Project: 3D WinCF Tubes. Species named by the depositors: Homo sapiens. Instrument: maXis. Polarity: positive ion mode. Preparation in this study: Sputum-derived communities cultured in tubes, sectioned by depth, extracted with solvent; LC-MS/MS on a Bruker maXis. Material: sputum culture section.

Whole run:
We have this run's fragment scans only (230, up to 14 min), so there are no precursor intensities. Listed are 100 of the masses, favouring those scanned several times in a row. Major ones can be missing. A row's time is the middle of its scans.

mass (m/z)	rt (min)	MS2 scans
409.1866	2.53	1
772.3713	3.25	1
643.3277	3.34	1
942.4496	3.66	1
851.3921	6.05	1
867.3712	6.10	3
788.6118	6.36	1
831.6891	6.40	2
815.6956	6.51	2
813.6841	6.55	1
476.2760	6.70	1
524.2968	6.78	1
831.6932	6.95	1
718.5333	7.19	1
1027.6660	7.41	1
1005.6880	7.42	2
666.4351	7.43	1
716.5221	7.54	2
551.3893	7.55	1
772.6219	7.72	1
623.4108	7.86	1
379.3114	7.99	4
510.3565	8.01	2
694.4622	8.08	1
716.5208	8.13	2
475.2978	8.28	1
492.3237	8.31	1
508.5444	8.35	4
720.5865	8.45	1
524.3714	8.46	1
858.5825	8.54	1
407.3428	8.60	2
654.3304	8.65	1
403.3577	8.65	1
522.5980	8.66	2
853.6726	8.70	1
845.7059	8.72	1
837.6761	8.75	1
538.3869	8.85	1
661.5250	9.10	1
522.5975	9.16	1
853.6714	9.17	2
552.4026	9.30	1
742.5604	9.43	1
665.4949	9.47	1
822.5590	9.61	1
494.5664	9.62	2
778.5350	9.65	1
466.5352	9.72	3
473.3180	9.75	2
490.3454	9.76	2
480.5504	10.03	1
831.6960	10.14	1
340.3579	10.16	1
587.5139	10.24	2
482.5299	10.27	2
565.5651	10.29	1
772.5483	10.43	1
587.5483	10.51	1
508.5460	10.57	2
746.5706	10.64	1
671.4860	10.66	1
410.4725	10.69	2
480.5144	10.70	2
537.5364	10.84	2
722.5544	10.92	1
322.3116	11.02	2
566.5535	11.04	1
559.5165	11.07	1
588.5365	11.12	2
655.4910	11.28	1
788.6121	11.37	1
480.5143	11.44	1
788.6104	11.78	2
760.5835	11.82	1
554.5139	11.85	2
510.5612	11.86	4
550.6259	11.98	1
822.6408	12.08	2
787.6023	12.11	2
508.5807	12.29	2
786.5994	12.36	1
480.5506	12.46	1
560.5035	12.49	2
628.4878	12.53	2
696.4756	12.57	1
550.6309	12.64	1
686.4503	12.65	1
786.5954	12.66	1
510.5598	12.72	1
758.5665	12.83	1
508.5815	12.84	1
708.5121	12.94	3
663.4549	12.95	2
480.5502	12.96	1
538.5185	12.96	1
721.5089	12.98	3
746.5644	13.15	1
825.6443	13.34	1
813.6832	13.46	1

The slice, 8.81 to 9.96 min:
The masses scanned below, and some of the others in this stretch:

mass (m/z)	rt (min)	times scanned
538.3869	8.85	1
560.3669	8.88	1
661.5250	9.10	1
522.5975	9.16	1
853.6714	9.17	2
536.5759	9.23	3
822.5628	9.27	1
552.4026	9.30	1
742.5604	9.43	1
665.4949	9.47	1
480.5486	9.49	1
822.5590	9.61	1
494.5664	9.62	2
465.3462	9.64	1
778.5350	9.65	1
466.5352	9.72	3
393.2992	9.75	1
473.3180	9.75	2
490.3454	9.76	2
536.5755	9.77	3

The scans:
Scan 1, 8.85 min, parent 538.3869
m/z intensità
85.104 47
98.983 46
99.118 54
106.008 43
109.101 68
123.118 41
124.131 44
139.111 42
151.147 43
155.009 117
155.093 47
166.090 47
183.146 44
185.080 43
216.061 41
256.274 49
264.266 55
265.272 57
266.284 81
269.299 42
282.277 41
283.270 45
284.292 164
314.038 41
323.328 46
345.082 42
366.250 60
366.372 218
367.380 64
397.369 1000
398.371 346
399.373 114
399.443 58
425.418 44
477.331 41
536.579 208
Assigned product ions: 397.369 C25H49O3+, 366.372 C24H48NO+, 284.292 C18H38NO+. Level 3: LPE 22:0 | C27H56NO7P | [M+H]+.

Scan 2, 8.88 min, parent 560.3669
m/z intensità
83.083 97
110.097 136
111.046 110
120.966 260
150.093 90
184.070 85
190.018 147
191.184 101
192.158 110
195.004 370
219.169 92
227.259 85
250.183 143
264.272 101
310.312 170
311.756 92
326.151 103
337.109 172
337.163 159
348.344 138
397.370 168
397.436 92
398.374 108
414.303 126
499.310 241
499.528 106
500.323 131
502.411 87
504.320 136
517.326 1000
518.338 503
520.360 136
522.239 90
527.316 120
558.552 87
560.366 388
Elutes with scan 1, and the two masses fit one molecule, C27H56NO7P, as [M+H]+ there and [M+Na]+ here. Fragments: 517.326 C25H51NaO7P+, 499.310 C25H49NaO6P+, 397.370 C25H49O3+, 310.312 C20H40NO+, 192.158 C9H22NO3+, 110.097 C7H12N+. A weak lead: LPE 22:0, C27H56NO7P, [M+Na]+.

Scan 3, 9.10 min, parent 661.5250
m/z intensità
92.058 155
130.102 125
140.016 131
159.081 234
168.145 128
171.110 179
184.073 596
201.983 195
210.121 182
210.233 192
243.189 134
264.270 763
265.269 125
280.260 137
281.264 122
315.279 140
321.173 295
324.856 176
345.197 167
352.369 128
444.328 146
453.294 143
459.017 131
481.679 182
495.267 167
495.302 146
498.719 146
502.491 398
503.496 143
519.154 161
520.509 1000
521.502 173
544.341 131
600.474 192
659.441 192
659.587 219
Peaks explained: 600.474 C34H67NO5P+, 520.509 C34H66NO2+, 264.270 C18H34N+. Best ion formula, uncertain: C36H74N2O6P+.

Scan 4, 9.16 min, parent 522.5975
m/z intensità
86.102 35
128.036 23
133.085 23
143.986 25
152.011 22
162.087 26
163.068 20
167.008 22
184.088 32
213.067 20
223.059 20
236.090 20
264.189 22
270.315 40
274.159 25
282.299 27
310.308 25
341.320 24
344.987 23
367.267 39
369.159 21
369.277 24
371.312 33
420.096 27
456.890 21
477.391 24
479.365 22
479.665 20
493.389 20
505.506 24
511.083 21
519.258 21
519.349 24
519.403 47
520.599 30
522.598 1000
Best ion formula, uncertain: C36H76N+. A better scan would help confirm this.

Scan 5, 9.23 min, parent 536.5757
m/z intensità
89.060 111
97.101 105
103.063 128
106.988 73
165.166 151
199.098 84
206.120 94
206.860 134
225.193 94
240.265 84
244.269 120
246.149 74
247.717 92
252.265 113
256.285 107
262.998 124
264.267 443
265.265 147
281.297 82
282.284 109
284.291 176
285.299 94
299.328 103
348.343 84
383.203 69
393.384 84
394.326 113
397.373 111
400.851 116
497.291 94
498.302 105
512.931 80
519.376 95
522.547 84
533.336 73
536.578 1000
Best ion formula, uncertain: C36H74NO+. A better scan would help confirm this.

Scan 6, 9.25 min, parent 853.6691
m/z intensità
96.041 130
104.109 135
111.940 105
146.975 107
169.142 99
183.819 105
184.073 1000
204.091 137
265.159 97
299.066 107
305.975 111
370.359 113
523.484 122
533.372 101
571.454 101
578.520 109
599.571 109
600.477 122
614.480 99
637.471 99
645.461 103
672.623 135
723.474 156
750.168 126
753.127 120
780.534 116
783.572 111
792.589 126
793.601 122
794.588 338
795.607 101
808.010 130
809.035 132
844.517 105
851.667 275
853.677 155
Best ion formula, uncertain: C47H95N2NaO7P+. This ion alone may not settle the call.

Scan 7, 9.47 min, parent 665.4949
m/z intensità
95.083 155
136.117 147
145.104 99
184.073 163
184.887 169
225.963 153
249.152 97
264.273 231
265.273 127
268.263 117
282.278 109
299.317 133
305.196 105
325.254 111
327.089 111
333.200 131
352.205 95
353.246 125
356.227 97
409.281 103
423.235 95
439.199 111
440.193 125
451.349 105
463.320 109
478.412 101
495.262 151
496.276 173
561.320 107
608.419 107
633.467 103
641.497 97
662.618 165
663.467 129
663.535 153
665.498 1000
Best ion formula, uncertain: C35H71NO8P+. The selected precursor is its M+1 isotope peak.

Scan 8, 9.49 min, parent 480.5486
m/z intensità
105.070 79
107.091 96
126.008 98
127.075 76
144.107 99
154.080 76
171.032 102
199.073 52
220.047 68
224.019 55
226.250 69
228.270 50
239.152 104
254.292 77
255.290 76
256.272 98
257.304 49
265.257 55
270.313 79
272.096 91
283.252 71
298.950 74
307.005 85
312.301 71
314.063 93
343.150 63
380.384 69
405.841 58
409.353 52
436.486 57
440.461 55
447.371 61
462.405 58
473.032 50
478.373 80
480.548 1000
Best ion formula, uncertain: C33H70N+. A better scan would help confirm this.

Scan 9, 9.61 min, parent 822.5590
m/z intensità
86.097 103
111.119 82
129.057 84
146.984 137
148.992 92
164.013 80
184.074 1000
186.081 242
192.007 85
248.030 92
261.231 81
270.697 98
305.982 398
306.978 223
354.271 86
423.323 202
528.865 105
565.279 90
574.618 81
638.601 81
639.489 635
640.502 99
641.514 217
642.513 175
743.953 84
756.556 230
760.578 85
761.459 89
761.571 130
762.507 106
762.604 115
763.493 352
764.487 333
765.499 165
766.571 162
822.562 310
Fragment formulas: 764.487 C40H72NNaO9P+, 756.556 C42H79NO8P+. Best ion formula, uncertain: C44H82NNaO9P+. (p = 0.57)

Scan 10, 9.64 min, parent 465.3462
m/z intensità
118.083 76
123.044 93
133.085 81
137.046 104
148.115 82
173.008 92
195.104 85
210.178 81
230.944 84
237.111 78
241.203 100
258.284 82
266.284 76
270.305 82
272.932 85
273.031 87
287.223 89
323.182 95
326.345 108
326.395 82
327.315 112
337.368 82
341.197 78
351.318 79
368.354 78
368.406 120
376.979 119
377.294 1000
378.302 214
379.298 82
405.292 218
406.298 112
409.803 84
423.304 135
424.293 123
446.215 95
Formula candidates: C30H45N2O2+, score 0.14.

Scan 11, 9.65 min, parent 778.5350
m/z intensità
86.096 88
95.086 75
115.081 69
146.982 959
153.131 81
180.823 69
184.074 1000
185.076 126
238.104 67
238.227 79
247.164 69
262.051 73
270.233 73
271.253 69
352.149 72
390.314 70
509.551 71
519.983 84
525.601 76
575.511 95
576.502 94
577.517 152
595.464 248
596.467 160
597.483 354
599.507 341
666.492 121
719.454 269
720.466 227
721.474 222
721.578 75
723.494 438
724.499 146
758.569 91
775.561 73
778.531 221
Peaks explained: 721.474 C39H71NaO8P+, 719.454 C39H69NaO8P+, 247.164 C14H24NaO2+, 146.982 C2H5NaO4P+, 95.086 C7H11+, 86.096 C5H12N+. Best ion formula, uncertain: C42H78NNaO8P+. (p = 0.59)

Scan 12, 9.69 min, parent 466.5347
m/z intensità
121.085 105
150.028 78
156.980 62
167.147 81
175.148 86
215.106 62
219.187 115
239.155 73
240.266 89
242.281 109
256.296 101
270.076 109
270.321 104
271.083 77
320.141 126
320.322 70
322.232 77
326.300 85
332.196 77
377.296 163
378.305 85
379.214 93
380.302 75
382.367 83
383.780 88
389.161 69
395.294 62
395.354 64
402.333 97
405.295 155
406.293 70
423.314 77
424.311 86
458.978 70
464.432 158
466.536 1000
Best ion formula, uncertain: C32H68N+. Much of the strong signal is not assigned to this ion.

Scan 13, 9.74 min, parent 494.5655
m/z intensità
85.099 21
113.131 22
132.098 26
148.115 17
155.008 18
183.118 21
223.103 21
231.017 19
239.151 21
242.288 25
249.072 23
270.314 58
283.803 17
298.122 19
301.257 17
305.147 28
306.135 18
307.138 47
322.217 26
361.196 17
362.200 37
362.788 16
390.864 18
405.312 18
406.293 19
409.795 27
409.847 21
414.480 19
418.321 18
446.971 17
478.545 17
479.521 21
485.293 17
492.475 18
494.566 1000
Fragments: 270.314 C18H40N+, 113.131 C8H17+. Best ion formula, uncertain: C34H72N+.

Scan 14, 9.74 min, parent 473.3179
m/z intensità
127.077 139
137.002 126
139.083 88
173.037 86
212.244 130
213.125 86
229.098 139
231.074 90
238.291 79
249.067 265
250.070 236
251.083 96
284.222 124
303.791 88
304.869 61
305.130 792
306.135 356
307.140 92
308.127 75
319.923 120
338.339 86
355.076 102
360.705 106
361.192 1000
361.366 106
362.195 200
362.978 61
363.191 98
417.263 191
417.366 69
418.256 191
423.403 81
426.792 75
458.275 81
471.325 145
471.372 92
Likely formula C29H45O3P ([M+H]+, ion C29H46O3P+). A better scan would help confirm this. (p = 0.88).
Chance of each structure for C29H45O3P [M+H]+:
  0.22 CC(C)(C)c1ccc(OP(C)(=O)Oc2ccc(C(C)(C)C)cc2C(C)(C)C)c(C(C)(C)C)c1
  0.12 bis(2,4-ditert-butylphenyl) methyl phosphite, COP(Oc1ccc(C(C)(C)C)cc1C(C)(C)C)Oc1ccc(C(C)(C)C)cc1C(C)(C)C
  0.10 Cc1cc(C(C)(C)C)c(OP(O)Oc2ccc(C(C)(C)C)cc2C(C)(C)C)c(C(C)(C)C)c1
  0.56 other

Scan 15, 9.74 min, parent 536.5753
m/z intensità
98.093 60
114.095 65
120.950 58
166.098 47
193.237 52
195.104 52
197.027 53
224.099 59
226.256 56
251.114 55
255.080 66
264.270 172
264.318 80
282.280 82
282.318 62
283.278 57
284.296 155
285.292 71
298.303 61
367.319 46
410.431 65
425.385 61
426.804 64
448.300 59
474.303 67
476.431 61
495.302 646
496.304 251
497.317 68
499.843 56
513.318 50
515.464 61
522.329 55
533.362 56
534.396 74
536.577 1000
Best ion formula, uncertain: C36H74NO+. A better scan would help confirm this.

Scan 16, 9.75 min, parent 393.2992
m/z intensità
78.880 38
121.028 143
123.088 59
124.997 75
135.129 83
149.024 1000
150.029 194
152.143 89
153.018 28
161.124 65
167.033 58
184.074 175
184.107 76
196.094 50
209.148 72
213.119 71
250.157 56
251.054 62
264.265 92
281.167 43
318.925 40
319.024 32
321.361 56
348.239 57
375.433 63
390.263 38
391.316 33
Best ion formula, uncertain: C22H42NaO4+. A better scan would help confirm this.

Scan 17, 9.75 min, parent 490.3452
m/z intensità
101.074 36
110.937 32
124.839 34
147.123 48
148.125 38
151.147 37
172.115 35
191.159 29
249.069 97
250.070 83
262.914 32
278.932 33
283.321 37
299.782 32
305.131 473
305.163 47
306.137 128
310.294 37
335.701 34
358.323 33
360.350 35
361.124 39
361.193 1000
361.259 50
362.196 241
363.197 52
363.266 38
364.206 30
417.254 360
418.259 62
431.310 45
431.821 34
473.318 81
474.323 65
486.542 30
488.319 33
Appears at about the same time as scan 14, and the two masses fit one molecule, C29H45O3P, as [M+H]+ there and [M+NH4]+ here. Without that clue: Best ion formula, uncertain: C31H44N3O2+. A better scan would help confirm this.

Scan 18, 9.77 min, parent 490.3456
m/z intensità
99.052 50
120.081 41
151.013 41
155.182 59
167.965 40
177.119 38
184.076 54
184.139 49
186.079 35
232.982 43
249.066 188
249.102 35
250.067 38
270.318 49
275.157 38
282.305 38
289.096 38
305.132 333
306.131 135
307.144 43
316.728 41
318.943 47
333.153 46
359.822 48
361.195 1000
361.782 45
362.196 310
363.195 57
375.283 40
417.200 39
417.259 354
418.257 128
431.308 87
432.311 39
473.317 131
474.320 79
Appears at about the same time as scan 14, and together they fit one molecule, C29H45O3P, as [M+H]+ there and [M+NH4]+ here. Without that clue: Best ion formula, uncertain: C31H44N3O2+. A better scan would help confirm this.

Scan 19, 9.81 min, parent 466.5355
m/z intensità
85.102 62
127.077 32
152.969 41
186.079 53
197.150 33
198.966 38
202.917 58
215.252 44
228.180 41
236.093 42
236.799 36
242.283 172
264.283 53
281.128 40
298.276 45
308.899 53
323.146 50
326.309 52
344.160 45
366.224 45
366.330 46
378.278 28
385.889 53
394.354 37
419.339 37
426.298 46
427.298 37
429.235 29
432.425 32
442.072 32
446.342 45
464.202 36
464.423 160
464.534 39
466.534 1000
Peaks explained: 242.283 C16H36N+, 85.102 C6H13+. Best ion formula, uncertain: C32H68N+.

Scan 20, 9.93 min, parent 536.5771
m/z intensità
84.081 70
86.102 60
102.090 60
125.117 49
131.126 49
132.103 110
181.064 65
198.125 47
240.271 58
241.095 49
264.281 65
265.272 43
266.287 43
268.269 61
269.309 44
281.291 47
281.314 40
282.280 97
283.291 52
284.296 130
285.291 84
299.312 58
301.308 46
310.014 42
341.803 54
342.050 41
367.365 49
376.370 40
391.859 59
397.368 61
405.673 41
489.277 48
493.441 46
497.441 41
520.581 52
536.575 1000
Best ion formula, uncertain: C36H74NO+. A better scan would help confirm this.

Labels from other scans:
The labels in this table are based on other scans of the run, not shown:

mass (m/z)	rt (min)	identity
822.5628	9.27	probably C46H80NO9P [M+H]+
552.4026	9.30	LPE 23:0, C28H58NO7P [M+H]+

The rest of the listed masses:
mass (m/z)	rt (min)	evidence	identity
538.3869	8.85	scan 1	LPE 22:0, C27H56NO7P [M+H]+
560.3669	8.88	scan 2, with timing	probably [M+Na]+ of the molecule that gives 538.3869 (LPE 22:0)
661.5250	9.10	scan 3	tentatively C36H74N2O6P+
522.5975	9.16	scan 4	tentatively C36H76N+
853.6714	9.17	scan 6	tentatively C47H95N2NaO7P+
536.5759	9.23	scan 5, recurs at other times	tentatively C36H74NO+ (perhaps background, or a peak's tail)
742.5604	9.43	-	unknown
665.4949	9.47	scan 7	perhaps an isotope peak of C35H71NO8P+
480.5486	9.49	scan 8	tentatively C33H70N+
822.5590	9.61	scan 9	tentatively C44H82NNaO9P+
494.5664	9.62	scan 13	tentatively C34H72N+
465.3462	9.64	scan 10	unknown
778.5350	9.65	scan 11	tentatively C42H78NNaO8P+
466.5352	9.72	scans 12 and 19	tentatively C32H68N+ (the spectrum may be mixed)
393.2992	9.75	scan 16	tentatively C22H42NaO4+
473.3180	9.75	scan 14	probably C29H45O3P [M+H]+
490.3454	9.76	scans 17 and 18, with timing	tentatively C31H44N3O2+, though it may just be [M+NH4]+ of the molecule that gives 473.3180 (C29H45O3P)
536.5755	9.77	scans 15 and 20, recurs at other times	tentatively C36H74NO+ (perhaps background, or a peak's tail)

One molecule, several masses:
- At 8.85 min, 2 masses probably come from one molecule, LPE 22:0 (C27H56NO7P): 538.3869 [M+H]+ and 560.3669 [M+Na]+.